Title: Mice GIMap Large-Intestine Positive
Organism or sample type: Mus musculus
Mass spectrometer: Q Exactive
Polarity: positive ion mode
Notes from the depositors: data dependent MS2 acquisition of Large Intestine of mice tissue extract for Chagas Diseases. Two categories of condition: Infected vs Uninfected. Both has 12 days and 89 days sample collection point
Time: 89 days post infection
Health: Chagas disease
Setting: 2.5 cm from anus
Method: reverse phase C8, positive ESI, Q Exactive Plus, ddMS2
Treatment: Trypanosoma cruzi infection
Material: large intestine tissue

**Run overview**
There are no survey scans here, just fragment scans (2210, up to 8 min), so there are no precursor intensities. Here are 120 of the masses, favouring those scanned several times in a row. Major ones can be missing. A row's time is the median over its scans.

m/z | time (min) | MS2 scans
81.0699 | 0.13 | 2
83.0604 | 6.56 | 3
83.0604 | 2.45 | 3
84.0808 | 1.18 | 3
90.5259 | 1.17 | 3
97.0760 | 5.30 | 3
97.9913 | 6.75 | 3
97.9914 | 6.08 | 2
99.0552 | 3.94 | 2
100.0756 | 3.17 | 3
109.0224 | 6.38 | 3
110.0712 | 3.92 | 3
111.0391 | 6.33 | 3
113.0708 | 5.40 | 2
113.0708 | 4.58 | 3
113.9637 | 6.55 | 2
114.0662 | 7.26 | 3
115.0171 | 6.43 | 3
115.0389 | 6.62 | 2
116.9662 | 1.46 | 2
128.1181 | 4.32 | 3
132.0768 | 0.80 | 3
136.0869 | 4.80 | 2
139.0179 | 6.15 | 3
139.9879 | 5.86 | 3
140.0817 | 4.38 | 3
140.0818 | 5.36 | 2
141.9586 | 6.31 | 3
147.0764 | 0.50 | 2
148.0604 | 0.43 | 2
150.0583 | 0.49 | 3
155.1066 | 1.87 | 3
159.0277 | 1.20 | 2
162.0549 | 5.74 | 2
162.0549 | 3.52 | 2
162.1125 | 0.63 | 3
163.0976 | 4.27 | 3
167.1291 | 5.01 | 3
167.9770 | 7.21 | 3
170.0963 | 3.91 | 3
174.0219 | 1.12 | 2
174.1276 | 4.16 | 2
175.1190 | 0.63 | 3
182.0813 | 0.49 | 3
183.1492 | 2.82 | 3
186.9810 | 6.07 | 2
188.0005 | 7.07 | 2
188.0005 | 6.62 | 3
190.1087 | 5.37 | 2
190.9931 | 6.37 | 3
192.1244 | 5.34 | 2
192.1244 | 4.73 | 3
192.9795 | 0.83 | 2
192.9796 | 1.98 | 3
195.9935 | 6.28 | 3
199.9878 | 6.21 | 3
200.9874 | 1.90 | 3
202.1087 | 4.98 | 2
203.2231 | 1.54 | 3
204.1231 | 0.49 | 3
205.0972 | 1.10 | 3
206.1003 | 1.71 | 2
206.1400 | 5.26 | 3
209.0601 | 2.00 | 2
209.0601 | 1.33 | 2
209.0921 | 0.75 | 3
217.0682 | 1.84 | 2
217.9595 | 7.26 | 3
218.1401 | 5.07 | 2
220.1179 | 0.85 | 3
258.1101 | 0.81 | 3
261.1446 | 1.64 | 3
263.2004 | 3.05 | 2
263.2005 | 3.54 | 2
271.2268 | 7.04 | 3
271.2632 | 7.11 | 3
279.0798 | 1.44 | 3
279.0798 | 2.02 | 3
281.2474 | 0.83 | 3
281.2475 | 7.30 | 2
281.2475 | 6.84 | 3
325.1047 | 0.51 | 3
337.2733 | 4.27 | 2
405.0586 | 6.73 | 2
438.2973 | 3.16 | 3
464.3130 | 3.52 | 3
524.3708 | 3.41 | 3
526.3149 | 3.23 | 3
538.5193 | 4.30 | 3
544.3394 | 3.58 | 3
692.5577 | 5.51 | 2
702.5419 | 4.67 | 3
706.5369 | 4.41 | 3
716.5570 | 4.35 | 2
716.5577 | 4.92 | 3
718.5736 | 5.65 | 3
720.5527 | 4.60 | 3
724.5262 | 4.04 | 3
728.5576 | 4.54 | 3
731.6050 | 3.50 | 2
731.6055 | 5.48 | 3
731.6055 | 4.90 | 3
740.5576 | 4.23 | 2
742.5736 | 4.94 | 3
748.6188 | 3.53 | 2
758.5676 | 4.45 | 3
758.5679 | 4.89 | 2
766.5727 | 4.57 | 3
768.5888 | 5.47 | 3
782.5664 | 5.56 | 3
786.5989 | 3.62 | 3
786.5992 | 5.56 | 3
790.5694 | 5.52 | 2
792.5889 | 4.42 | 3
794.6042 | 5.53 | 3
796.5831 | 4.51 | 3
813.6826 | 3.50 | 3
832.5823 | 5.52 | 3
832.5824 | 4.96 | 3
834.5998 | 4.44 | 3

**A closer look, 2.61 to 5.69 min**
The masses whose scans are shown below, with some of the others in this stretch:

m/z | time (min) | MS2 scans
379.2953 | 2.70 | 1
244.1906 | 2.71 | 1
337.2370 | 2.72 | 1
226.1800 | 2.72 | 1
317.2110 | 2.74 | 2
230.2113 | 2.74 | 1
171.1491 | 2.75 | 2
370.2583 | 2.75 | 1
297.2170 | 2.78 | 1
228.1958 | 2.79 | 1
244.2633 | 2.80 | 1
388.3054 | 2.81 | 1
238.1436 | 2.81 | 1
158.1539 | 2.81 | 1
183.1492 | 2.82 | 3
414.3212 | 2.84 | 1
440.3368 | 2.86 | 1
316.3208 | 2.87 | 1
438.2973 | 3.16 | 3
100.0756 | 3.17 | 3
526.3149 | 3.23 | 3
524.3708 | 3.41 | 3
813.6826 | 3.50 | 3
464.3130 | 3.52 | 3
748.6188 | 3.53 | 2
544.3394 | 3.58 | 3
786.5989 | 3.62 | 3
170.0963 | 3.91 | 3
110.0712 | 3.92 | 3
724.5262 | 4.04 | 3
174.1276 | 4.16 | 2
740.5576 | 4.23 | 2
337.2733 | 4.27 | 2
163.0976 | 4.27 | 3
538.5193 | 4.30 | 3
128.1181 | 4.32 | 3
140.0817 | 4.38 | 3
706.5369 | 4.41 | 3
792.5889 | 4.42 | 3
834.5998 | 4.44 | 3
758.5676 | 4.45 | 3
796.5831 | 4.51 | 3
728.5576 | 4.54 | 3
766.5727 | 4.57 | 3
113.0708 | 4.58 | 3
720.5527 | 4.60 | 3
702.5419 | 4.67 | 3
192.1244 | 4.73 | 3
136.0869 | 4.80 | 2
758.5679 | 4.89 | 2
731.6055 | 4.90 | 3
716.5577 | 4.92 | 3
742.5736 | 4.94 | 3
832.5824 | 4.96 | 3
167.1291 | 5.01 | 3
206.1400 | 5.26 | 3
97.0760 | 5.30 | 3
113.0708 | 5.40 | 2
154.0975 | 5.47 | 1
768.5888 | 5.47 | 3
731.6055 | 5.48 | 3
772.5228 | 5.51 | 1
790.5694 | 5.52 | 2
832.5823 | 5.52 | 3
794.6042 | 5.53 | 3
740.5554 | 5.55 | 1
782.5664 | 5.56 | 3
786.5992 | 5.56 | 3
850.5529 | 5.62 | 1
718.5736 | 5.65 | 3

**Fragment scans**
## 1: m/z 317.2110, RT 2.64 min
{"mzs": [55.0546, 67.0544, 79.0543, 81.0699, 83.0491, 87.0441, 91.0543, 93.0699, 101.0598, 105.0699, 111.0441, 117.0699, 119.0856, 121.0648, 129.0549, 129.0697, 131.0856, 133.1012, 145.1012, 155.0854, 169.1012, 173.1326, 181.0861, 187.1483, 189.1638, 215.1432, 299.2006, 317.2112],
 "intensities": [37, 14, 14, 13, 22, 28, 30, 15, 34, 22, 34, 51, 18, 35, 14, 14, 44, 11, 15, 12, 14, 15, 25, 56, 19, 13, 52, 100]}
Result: Composition C20H29O3+; not identified further. (p = 1.00).
Peak formulas, by exact mass:
- 317.2112 = precursor
- 299.2006 = C20H27O2+ (H2O lost)
- 215.1432 = C15H19O+
- 189.1638 = C14H21+
- 187.1483 = C14H19+
- 181.0861 = C10H13O3+
- 173.1326 = C13H17+
- 169.1012 = C13H13+
- 155.0854 = C12H11+
- 145.1012 = C11H13+
- 133.1012 = C10H13+
- 131.0856 = C10H11+
- 129.0697 = C10H9+
- 129.0549 = C6H9O3+
- 121.0648 = C8H9O+
- 119.0856 = C9H11+
- 117.0699 = C9H9+
- 111.0441 = C6H7O2+
- 105.0699 = C8H9+
- 101.0598 = C5H9O2+
- 93.0699 = C7H9+
- 91.0543 = C7H7+
- 87.0441 = C4H7O2+
- 83.0491 = C5H7O+
- 81.0699 = C6H9+
- 79.0543 = C6H7+
- 67.0544 = C5H7+
- 55.0546 = C4H7+

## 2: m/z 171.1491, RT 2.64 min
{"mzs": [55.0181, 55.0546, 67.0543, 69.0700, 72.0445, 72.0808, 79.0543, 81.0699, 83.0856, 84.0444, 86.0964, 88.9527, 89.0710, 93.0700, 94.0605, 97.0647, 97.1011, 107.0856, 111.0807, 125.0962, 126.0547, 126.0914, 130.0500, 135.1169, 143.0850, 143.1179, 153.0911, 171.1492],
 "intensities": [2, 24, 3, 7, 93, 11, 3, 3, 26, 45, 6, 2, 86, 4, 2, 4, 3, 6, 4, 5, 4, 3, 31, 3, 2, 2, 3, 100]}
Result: C9H19N2O+; most likely C9H18N2O as [M+H]+. No structure assigned. (p = 0.91).
Ranked candidates for C9H18N2O [M+H]+:
- 0.14 3-Cyclohexyl-1,1-dimethylurea, CN(C)C(=O)NC1CCCCC1
- 0.86 other
Peak formulas, by exact mass:
- 171.1492 = precursor
- 125.0962 = C8H13O+ (CH6N2 lost)
- 111.0807 = C7H11O+ (C2H8N2 lost)
- 107.0856 = C8H11+
- 93.0700 = C7H9+
- 89.0710 = C3H9N2O+ (C6H10 lost)
- 86.0964 = C5H12N+ (C4H7NO lost)
- 84.0444 = C4H6NO+ (C5H13N lost)
- 83.0856 = C6H11+ (C3H8N2O lost)
- 72.0808 = C4H10N+ (C5H9NO lost)
- 72.0445 = C3H6NO+ (C6H13N lost)
- 69.0700 = C5H9+
- 55.0546 = C4H7+

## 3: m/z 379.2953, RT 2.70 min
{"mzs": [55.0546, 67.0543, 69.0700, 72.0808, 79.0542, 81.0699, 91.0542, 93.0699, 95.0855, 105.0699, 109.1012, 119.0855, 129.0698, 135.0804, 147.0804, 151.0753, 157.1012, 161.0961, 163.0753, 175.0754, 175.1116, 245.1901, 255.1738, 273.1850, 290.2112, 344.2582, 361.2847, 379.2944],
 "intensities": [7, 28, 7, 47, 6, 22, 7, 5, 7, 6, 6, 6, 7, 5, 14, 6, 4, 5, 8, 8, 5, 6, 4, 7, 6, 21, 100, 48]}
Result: C22H39N2O3+; most likely C22H38N2O3 as [M+H]+. No structure assigned. (p = 0.74).
Peak formulas, by exact mass:
- 379.2944 = precursor
- 361.2847 = C22H37N2O2+ (H2O lost)
- 344.2582 = C22H34NO2+ (H2O + NH3 lost)
- 290.2112 = C18H28NO2+ (C4H11NO lost)
- 245.1901 = C17H25O+
- 175.1116 = C12H15O+
- 175.0754 = C11H11O2+
- 163.0753 = C10H11O2+
- 161.0961 = C11H13O+
- 157.1012 = C12H13+
- 151.0753 = C9H11O2+
- 147.0804 = C10H11O+
- 135.0804 = C9H11O+
- 129.0698 = C10H9+
- 119.0855 = C9H11+
- 109.1012 = C8H13+
- 105.0699 = C8H9+
- 95.0855 = C7H11+
- 93.0699 = C7H9+
- 91.0542 = C7H7+
- 81.0699 = C6H9+
- 79.0542 = C6H7+
- 72.0808 = C4H10N+
- 69.0700 = C5H9+
- 67.0543 = C5H7+
- 55.0546 = C4H7+

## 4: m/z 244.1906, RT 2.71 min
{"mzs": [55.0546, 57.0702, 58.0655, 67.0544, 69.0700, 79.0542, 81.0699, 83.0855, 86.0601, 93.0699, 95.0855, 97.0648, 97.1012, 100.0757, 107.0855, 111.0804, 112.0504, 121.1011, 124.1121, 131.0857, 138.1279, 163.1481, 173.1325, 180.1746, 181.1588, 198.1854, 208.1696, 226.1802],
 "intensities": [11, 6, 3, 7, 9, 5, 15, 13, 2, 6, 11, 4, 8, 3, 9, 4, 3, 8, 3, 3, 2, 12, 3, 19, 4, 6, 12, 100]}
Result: C13H26NO3+; most likely C13H25NO3 as [M+H]+. No structure assigned. (p = 0.98). Likely class: Fatty Acyls.
Ranked candidates for C13H25NO3 [M+H]+:
- 0.21 13-amino-13-oxotridecanoic acid, NC(=O)CCCCCCCCCCCC(=O)O (in silico)
- 0.79 other
Peak formulas, by exact mass:
- 226.1802 = C13H24NO2+ (H2O lost)
- 208.1696 = C13H22NO+ (2 H2O lost)
- 198.1854 = C12H24NO+ (CH2O2 lost)
- 181.1588 = C12H21O+ (CH5NO2 lost)
- 180.1746 = C12H22N+ (CH2O2 + H2O lost)
- 163.1481 = C12H19+
- 121.1011 = C9H13+
- 107.0855 = C8H11+
- 97.1012 = C7H13+
- 95.0855 = C7H11+
- 93.0699 = C7H9+
- 83.0855 = C6H11+
- 81.0699 = C6H9+
- 79.0542 = C6H7+
- 69.0700 = C5H9+
- 67.0544 = C5H7+
- 57.0702 = C4H9+
- 55.0546 = C4H7+

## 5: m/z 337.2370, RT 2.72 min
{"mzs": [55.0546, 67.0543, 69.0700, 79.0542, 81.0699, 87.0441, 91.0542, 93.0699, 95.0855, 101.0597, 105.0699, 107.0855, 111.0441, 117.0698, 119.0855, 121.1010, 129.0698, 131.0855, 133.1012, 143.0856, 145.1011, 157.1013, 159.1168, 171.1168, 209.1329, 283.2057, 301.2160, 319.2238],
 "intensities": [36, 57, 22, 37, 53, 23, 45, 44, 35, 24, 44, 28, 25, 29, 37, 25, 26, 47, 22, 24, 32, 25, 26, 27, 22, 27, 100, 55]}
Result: Composition C20H33O4+; not identified further. (p = 1.00).
Peak formulas, by exact mass:
- 301.2160 = C20H29O2+ (2 H2O lost)
- 283.2057 = C20H27O+ (3 H2O lost)
- 171.1168 = C13H15+
- 159.1168 = C12H15+
- 157.1013 = C12H13+
- 145.1011 = C11H13+
- 143.0856 = C11H11+
- 133.1012 = C10H13+
- 131.0855 = C10H11+
- 129.0698 = C10H9+
- 121.1010 = C9H13+
- 119.0855 = C9H11+
- 117.0698 = C9H9+
- 111.0441 = C6H7O2+
- 107.0855 = C8H11+
- 105.0699 = C8H9+
- 101.0597 = C5H9O2+
- 95.0855 = C7H11+
- 93.0699 = C7H9+
- 91.0542 = C7H7+
- 87.0441 = C4H7O2+
- 81.0699 = C6H9+
- 79.0542 = C6H7+
- 69.0700 = C5H9+
- 67.0543 = C5H7+
- 55.0546 = C4H7+

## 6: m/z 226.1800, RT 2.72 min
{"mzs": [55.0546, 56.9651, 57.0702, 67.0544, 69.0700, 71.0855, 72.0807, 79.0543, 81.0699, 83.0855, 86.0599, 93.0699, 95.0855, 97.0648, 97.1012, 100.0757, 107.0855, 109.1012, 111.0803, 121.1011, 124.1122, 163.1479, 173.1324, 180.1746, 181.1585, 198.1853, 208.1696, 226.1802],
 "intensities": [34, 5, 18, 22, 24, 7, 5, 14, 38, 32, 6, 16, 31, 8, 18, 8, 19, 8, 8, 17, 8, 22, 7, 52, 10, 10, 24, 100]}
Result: Comes out with scan 4, and the two masses fit one molecule, C13H25NO3, as [M+H]+ there and [M+H-H2O]+ here. So this ion is probably C13H24NO2+.
Peak formulas, by exact mass:
- 226.1802 = precursor
- 181.1585 = C12H21O+ (CH3NO lost)
- 180.1746 = C12H22N+ (CH2O2 lost)
- 163.1479 = C12H19+ (CH5NO2 lost)
- 124.1122 = C8H14N+
- 121.1011 = C9H13+
- 111.0803 = C7H11O+
- 109.1012 = C8H13+
- 107.0855 = C8H11+
- 100.0757 = C5H10NO+
- 97.1012 = C7H13+
- 97.0648 = C6H9O+
- 95.0855 = C7H11+
- 93.0699 = C7H9+
- 83.0855 = C6H11+
- 81.0699 = C6H9+
- 79.0543 = C6H7+
- 72.0807 = C4H10N+
- 71.0855 = C5H11+
- 69.0700 = C5H9+
- 67.0544 = C5H7+
- 57.0702 = C4H9+
- 55.0546 = C4H7+

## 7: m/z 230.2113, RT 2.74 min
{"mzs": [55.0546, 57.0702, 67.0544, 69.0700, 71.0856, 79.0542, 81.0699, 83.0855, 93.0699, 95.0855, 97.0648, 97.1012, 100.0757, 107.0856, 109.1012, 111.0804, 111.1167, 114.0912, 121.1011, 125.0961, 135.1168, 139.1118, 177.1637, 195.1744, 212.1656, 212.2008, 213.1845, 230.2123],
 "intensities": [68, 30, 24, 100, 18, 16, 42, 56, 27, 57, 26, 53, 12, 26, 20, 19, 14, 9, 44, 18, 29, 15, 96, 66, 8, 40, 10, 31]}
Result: Composition C13H28NO2+; not identified further. (p = 0.99). Likely class: Fatty Acyls.
Peak formulas, by exact mass:
- 230.2123 = precursor
- 213.1845 = C13H25O2+ (NH3 lost)
- 212.2008 = C13H26NO+ (H2O lost)
- 195.1744 = C13H23O+ (H2O + NH3 lost)
- 177.1637 = C13H21+ (2 H2O + NH3 lost)
- 135.1168 = C10H15+
- 125.0961 = C8H13O+
- 121.1011 = C9H13+
- 114.0912 = C6H12NO+
- 111.1167 = C8H15+
- 111.0804 = C7H11O+
- 109.1012 = C8H13+
- 107.0856 = C8H11+
- 100.0757 = C5H10NO+
- 97.1012 = C7H13+
- 97.0648 = C6H9O+
- 95.0855 = C7H11+
- 93.0699 = C7H9+
- 83.0855 = C6H11+
- 81.0699 = C6H9+
- 79.0542 = C6H7+
- 71.0856 = C5H11+
- 69.0700 = C5H9+
- 67.0544 = C5H7+
- 57.0702 = C4H9+
- 55.0546 = C4H7+

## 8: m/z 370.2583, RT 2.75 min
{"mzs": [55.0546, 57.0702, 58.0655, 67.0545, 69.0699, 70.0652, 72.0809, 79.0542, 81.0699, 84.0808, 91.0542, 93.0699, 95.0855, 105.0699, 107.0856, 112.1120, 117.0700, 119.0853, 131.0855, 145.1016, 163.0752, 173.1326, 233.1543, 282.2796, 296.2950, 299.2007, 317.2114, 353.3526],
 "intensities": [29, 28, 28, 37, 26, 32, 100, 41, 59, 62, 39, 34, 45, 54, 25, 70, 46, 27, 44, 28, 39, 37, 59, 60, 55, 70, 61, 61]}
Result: Composition C20H36NO5+; not identified further. (p = 0.99).
Peak formulas, by exact mass:
- 317.2114 = C20H29O3+ (2 H2O + NH3 lost)
- 299.2007 = C20H27O2+
- 282.2796 = C18H36NO+ (C2O4 lost)
- 173.1326 = C13H17+
- 163.0752 = C10H11O2+
- 145.1016 = C11H13+
- 131.0855 = C10H11+
- 119.0853 = C9H11+
- 117.0700 = C9H9+
- 107.0856 = C8H11+
- 105.0699 = C8H9+
- 95.0855 = C7H11+
- 93.0699 = C7H9+
- 91.0542 = C7H7+
- 81.0699 = C6H9+
- 79.0542 = C6H7+
- 69.0699 = C5H9+
- 67.0545 = C5H7+
- 57.0702 = C4H9+
- 55.0546 = C4H7+

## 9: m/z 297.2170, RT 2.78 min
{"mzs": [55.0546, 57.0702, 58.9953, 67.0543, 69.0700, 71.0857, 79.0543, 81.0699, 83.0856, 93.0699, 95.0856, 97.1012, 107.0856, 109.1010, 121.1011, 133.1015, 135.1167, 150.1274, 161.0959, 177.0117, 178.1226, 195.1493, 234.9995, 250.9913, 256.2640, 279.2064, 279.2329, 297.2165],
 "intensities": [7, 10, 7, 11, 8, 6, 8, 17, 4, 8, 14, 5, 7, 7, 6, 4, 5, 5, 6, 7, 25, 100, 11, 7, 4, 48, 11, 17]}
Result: Composition C16H29N2O3+; not identified further. (p = 0.97).
Peak formulas, by exact mass:
- 297.2165 = precursor
- 279.2064 = C16H27N2O2+ (H2O lost)
- 195.1493 = C11H19N2O+
- 178.1226 = C11H16NO+
- 161.0959 = C11H13O+
- 150.1274 = C10H16N+
- 135.1167 = C10H15+
- 133.1015 = C10H13+
- 121.1011 = C9H13+
- 109.1010 = C8H13+
- 107.0856 = C8H11+
- 97.1012 = C7H13+
- 95.0856 = C7H11+
- 93.0699 = C7H9+
- 83.0856 = C6H11+
- 81.0699 = C6H9+
- 79.0543 = C6H7+
- 71.0857 = C5H11+
- 69.0700 = C5H9+
- 67.0543 = C5H7+
- 57.0702 = C4H9+
- 55.0546 = C4H7+

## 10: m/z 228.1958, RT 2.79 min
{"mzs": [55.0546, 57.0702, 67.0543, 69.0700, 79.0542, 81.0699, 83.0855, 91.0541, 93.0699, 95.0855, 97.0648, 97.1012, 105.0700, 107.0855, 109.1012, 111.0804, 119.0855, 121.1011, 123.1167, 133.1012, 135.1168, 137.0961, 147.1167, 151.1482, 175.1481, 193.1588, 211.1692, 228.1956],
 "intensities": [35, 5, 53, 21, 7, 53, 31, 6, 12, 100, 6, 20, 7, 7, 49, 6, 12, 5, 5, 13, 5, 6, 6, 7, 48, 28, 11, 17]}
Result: Composition C13H26NO2+; not identified further. (p = 1.00).
Peak formulas, by exact mass:
- 228.1956 = precursor
- 211.1692 = C13H23O2+ (NH3 lost)
- 193.1588 = C13H21O+ (H2O + NH3 lost)
- 175.1481 = C13H19+ (2 H2O + NH3 lost)
- 151.1482 = C11H19+ (C2H7NO2 lost)
- 147.1167 = C11H15+
- 135.1168 = C10H15+
- 133.1012 = C10H13+
- 123.1167 = C9H15+
- 121.1011 = C9H13+
- 119.0855 = C9H11+
- 111.0804 = C7H11O+
- 109.1012 = C8H13+
- 107.0855 = C8H11+
- 105.0700 = C8H9+
- 97.1012 = C7H13+
- 97.0648 = C6H9O+
- 95.0855 = C7H11+
- 93.0699 = C7H9+
- 91.0541 = C7H7+
- 83.0855 = C6H11+
- 81.0699 = C6H9+
- 79.0542 = C6H7+
- 69.0700 = C5H9+
- 67.0543 = C5H7+
- 57.0702 = C4H9+
- 55.0546 = C4H7+

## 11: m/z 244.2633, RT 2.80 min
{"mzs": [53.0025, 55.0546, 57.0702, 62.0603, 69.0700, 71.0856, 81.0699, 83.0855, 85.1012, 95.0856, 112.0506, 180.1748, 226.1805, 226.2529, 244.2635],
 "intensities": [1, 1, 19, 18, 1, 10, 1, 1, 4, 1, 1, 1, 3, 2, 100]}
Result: C15H34NO+; most likely C15H33NO as [M+H]+. No structure assigned. (p = 0.97).
Ranked candidates for C15H33NO [M+H]+:
- 0.15 2-(tridecan-2-ylamino)ethanol, CCCCCCCCCCCC(C)NCCO
- 0.85 other
Peak formulas, by exact mass:
- 244.2635 = precursor
- 226.2529 = C15H32N+ (H2O lost)
- 85.1012 = C6H13+
- 83.0855 = C6H11+
- 81.0699 = C6H9+
- 71.0856 = C5H11+
- 69.0700 = C5H9+
- 62.0603 = C2H8NO+
- 57.0702 = C4H9+
- 55.0546 = C4H7+

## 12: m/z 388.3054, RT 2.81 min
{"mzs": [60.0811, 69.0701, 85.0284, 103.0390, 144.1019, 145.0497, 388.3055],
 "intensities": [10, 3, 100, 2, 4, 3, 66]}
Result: CAR 14:0;O, C21H41NO5, [M+H]+; acylcarnitine by its class-specific fragments. Only the carbons, unsaturation and extra oxygens of the chain are known.
Peak formulas, by exact mass:
- 388.3055 = precursor
- 85.0284 = C4H5O2+
- 60.0811 = C3H10N+

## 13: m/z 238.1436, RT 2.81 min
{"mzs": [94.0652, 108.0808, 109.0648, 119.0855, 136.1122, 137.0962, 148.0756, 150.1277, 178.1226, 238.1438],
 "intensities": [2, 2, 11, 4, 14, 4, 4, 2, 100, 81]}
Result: C13H20NO3+; most likely C13H19NO3 as [M+H]+. No structure assigned. (p = 0.88). Likely class: Azoles.
Peak formulas, by exact mass:
- 238.1438 = precursor
- 178.1226 = C11H16NO+ (C2H4O2 lost)
- 137.0962 = C9H13O+
- 136.1122 = C9H14N+
- 109.0648 = C7H9O+

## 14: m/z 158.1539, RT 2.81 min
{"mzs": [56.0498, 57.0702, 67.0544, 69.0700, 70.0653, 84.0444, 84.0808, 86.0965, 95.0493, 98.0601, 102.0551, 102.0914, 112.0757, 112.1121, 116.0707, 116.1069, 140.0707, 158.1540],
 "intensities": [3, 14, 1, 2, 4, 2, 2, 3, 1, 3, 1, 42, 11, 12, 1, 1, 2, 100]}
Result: C9H20NO+; most likely C9H19NO as [M+H]+. No structure assigned. (p = 0.99).
Ranked candidates for C9H19NO [M+H]+:
- 0.12 N,N-dibutylformamide, CCCCN(C=O)CCCC
- 0.04 N-(2-methylpropyl)pentanamide, CCCCC(=O)NCC(C)C
- 0.84 other
Peak formulas, by exact mass:
- 158.1540 = precursor
- 112.1121 = C7H14N+ (C2H6O lost)
- 102.0914 = C5H12NO+ (C4H8 lost)
- 86.0965 = C5H12N+ (C4H8O lost)
- 84.0808 = C5H10N+ (C4H10O lost)
- 70.0653 = C4H8N+ (C5H12O lost)
- 69.0700 = C5H9+ (C4H11NO lost)
- 57.0702 = C4H9+
- 56.0498 = C3H6N+

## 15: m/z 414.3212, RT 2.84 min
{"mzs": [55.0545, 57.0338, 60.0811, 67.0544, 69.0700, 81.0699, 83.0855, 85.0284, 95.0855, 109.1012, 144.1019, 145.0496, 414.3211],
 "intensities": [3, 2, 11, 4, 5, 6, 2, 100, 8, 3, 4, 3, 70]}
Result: acylcarnitine; CAR 16:1;O; C23H43NO5; [M+H]+.
Peak formulas, by exact mass:
- 414.3211 = precursor
- 95.0855 = C7H11+
- 85.0284 = C4H5O2+
- 81.0699 = C6H9+
- 69.0700 = C5H9+
- 67.0544 = C5H7+
- 60.0811 = C3H10N+

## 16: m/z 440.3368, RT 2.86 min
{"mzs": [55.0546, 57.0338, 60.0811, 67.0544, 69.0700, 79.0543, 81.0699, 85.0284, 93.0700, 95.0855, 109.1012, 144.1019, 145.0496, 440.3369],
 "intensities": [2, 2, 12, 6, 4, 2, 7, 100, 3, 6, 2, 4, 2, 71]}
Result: CAR 18:2;O, C25H45NO5, [M+H]+; acylcarnitine by its class-specific fragments. The places of the oxygens and of any double bond are not determined.
Peak formulas, by exact mass:
- 440.3369 = precursor
- 144.1019 = C7H14NO2+
- 95.0855 = C7H11+
- 85.0284 = C4H5O2+
- 81.0699 = C6H9+
- 67.0544 = C5H7+
- 60.0811 = C3H10N+

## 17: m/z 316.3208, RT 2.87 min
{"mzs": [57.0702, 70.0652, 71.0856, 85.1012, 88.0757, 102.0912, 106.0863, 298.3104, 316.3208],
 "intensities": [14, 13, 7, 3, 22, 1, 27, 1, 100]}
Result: Composition C19H42NO2+; not identified further. (p = 1.00).
Peak formulas, by exact mass:
- 316.3208 = precursor
- 298.3104 = C19H40NO+ (H2O lost)
- 85.1012 = C6H13+
- 71.0856 = C5H11+
- 57.0702 = C4H9+

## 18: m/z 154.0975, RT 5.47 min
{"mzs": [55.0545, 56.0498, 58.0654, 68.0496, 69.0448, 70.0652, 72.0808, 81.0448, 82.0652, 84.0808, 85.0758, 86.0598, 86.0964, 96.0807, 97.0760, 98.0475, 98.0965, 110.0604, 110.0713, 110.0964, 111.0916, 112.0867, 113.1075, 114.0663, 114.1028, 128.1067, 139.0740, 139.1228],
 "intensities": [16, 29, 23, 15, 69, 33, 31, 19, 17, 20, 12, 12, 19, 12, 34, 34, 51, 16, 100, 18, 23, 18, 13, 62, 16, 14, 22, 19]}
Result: Best ion formula, uncertain: C7H12N3O+. (p = 0.69).
Peak formulas, by exact mass:
- 139.0740 = C6H9N3O+•
- 114.0663 = C4H8N3O+ (C3H4 lost)
- 112.0867 = C5H10N3+ (C2H2O lost)
- 111.0916 = C6H11N2+ (HNCO lost)
- 110.0713 = C5H8N3+ (C2H4O lost)
- 110.0604 = C6H8NO+ (CH4N2 lost)
- 98.0965 = C6H12N+ (CN2O lost)
- 97.0760 = C5H9N2+ (C2H3NO lost)
- 96.0807 = C6H10N+ (CH2N2O lost)
- 86.0964 = C5H12N+ (C2N2O lost)
- 86.0598 = C4H8NO+ (C3H4N2 lost)
- 85.0758 = C4H9N2+ (C3H3NO lost)
- 84.0808 = C5H10N+ (C2H2N2O lost)
- 82.0652 = C5H8N+ (C2H4N2O lost)
- 81.0448 = C4H5N2+ (C3H7NO lost)
- 72.0808 = C4H10N+ (C3H2N2O lost)
- 70.0652 = C4H8N+ (C3H4N2O lost)
- 69.0448 = C3H5N2+ (C4H7NO lost)
- 68.0496 = C4H6N+ (C3H6N2O lost)
- 58.0654 = C3H8N+ (C4H4N2O lost)
- 56.0498 = C3H6N+ (C4H6N2O lost)
- 55.0545 = C4H7+ (C3H5N3O lost)

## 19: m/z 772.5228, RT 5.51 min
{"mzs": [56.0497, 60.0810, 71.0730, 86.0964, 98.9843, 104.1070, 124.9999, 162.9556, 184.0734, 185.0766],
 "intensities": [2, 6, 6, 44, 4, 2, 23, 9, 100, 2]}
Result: Fragments with one fitting formula: 86.0964 C5H12N+, 60.0810 C3H10N+. No confident formula. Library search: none.

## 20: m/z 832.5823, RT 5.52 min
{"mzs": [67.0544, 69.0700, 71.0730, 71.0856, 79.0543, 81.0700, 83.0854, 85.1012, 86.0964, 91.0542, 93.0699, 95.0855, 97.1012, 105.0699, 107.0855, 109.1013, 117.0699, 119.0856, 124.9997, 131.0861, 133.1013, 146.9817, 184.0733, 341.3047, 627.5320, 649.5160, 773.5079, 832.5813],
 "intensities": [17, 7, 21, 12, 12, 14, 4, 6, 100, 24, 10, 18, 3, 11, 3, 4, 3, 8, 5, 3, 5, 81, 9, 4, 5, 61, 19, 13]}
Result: C46H84NNaO8P+; most likely C46H84NO8P as [M+Na]+. No structure assigned. (p = 0.84). Likely class: Glycerophospholipids.
Peak formulas, by exact mass:
- 832.5813 = precursor
- 773.5079 = C43H75NaO8P+ (C3H9N lost)
- 627.5320 = C39H72NaO4+
- 146.9817 = C2H5NaO4P+
- 133.1013 = C10H13+
- 119.0856 = C9H11+
- 109.1013 = C8H13+
- 105.0699 = C8H9+
- 95.0855 = C7H11+
- 93.0699 = C7H9+
- 91.0542 = C7H7+
- 86.0964 = C5H12N+
- 85.1012 = C6H13+
- 81.0700 = C6H9+
- 79.0543 = C6H7+
- 71.0856 = C5H11+
- 69.0700 = C5H9+
- 67.0544 = C5H7+

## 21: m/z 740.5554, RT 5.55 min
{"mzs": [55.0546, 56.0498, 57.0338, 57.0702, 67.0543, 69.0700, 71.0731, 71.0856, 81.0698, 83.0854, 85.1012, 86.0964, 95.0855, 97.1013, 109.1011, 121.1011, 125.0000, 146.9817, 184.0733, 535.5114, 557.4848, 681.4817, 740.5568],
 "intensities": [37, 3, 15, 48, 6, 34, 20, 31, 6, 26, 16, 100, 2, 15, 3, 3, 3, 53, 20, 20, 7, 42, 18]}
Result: Likely the lipid PC O-32:1 (C40H80NO7P, [M+Na]+). (p = 0.88).
Peak formulas, by exact mass:
- 740.5568 = precursor
- 681.4817 = C37H71NaO7P+ (C3H9N lost)
- 535.5114 = C38H65N+•
- 146.9817 = C2H5NaO4P+
- 97.1013 = C7H13+
- 86.0964 = C5H12N+
- 85.1012 = C6H13+
- 83.0854 = C6H11+
- 81.0698 = C6H9+
- 71.0856 = C5H11+
- 69.0700 = C5H9+
- 67.0543 = C5H7+
- 57.0702 = C4H9+
- 57.0338 = C3H5O+
- 55.0546 = C4H7+

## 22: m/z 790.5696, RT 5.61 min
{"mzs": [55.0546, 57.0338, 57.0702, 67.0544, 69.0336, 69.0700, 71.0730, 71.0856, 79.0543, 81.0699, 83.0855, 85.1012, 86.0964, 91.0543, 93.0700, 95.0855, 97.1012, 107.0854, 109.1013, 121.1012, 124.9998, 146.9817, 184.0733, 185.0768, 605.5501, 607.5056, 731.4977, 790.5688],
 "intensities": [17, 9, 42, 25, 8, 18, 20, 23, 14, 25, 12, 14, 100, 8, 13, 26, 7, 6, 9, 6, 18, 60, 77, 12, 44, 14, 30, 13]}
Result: Likely the lipid PC O-36:4 (C44H82NO7P, [M+Na]+). Another ion of the same compound would help confirm this. (p = 0.80).
Peak formulas, by exact mass:
- 790.5688 = precursor
- 731.4977 = C41H73NaO7P+ (C3H9N lost)
- 146.9817 = C2H5NaO4P+
- 121.1012 = C9H13+
- 109.1013 = C8H13+
- 107.0854 = C8H11+
- 97.1012 = C7H13+
- 95.0855 = C7H11+
- 93.0700 = C7H9+
- 91.0543 = C7H7+
- 86.0964 = C5H12N+
- 85.1012 = C6H13+
- 83.0855 = C6H11+
- 81.0699 = C6H9+
- 79.0543 = C6H7+
- 71.0856 = C5H11+
- 69.0700 = C5H9+
- 69.0336 = C4H5O+
- 67.0544 = C5H7+
- 57.0702 = C4H9+
- 57.0338 = C3H5O+
- 55.0546 = C4H7+

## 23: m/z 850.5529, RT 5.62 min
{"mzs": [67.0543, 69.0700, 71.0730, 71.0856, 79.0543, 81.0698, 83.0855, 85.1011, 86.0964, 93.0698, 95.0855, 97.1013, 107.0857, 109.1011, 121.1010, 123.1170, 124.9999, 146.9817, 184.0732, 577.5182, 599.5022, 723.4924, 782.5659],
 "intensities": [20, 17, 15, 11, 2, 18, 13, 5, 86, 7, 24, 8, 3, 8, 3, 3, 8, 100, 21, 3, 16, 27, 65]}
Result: Fragments with one fitting formula: 109.1011 C8H13+, 97.1013 C7H13+, 95.0855 C7H11+, 93.0698 C7H9+, 86.0964 C5H12N+, 85.1011 C6H13+, 83.0855 C6H11+, 81.0698 C6H9+, 71.0856 C5H11+, 69.0700 C5H9+, 67.0543 C5H7+. No confident formula. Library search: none.

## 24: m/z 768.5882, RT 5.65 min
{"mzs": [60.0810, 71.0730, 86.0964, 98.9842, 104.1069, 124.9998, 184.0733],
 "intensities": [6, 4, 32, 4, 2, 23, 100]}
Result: Elutes with scan 22, and together they fit one molecule, C44H82NO7P, as [M+Na]+ there and [M+H]+ here. ether phosphatidylcholine; PC O-36:4; C44H82NO7P; [M+H]+.
Peak formulas, by exact mass:
- 184.0733 = C5H15NO4P+
- 124.9998 = C2H6O4P+
- 98.9842 = H4O4P+
- 86.0964 = C5H12N+
- 60.0810 = C3H10N+

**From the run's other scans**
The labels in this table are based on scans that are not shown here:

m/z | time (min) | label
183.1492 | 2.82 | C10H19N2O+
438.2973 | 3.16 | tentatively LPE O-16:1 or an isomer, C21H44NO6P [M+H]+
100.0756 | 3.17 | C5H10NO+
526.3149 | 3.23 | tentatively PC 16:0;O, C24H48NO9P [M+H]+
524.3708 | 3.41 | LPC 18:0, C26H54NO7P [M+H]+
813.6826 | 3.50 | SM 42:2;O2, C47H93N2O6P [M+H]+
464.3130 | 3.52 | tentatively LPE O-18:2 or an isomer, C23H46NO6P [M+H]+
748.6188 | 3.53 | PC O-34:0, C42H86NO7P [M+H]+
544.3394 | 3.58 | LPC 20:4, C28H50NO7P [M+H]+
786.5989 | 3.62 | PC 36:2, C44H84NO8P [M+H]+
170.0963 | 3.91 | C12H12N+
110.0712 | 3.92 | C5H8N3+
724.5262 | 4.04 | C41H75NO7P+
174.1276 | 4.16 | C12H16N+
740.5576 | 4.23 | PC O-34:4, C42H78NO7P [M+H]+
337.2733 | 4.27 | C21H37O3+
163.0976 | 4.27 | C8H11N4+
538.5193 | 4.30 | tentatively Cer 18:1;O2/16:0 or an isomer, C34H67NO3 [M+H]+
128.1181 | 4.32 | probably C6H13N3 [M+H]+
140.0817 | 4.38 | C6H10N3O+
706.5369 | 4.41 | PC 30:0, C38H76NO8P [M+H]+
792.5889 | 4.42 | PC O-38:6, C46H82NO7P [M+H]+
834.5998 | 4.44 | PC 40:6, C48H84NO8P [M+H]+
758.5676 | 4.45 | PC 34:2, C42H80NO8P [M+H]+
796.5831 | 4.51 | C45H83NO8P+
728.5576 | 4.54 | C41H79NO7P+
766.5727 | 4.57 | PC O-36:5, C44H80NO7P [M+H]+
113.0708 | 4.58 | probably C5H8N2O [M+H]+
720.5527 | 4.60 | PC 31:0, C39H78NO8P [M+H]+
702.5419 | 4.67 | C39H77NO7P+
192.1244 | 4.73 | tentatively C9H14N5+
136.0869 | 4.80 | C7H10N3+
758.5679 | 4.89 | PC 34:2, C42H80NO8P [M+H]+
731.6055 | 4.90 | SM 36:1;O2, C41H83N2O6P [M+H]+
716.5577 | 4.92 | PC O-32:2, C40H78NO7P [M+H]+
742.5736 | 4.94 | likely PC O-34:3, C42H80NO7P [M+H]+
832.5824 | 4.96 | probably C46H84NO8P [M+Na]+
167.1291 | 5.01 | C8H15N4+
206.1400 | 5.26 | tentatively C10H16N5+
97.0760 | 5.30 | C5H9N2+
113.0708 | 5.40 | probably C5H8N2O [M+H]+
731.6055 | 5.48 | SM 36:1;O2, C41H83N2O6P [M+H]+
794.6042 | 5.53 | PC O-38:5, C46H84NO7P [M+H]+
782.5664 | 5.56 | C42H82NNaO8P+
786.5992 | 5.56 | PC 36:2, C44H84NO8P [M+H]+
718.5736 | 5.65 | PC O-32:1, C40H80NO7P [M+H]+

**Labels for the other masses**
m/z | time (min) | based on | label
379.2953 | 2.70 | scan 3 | probably C22H38N2O3 [M+H]+
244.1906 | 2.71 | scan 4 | probably C13H25NO3 [M+H]+
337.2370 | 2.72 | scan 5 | C20H33O4+
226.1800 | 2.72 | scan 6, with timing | probably [M+H-H2O]+ of the molecule that gives 244.1906 (C13H25NO3)
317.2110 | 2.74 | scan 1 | C20H29O3+
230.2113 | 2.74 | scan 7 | C13H28NO2+
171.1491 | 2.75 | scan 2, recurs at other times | probably C9H18N2O [M+H]+ (perhaps background, or a peak's tail)
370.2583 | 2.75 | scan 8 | C20H36NO5+
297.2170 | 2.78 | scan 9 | C16H29N2O3+
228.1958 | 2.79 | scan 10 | C13H26NO2+
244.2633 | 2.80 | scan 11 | probably C15H33NO [M+H]+
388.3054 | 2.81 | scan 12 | CAR 14:0;O, C21H41NO5 [M+H]+
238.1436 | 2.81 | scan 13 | probably C13H19NO3 [M+H]+
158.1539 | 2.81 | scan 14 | probably C9H19NO [M+H]+
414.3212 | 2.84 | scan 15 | CAR 16:1;O, C23H43NO5 [M+H]+
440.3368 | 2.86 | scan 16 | CAR 18:2;O, C25H45NO5 [M+H]+
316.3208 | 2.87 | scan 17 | C19H42NO2+
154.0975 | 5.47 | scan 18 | tentatively C7H12N3O+
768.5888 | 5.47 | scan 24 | PC O-36:4, C44H82NO7P [M+H]+
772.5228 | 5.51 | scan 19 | unknown
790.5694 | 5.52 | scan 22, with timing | probably [M+Na]+ of the molecule that gives 768.5888 (PC O-36:4)
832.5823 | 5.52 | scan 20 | probably C46H84NO8P [M+Na]+
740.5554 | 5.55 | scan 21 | likely PC O-32:1, C40H80NO7P [M+Na]+
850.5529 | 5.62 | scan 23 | unknown

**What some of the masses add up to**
- At 2.71 min, 2 masses probably come from one molecule, C13H25NO3: 244.1906 [M+H]+ and 226.1800 [M+H-H2O]+.
- At 5.47 min, 2 masses probably come from one molecule, PC O-36:4 (C44H82NO7P): 768.5888 [M+H]+ and 790.5694 [M+Na]+.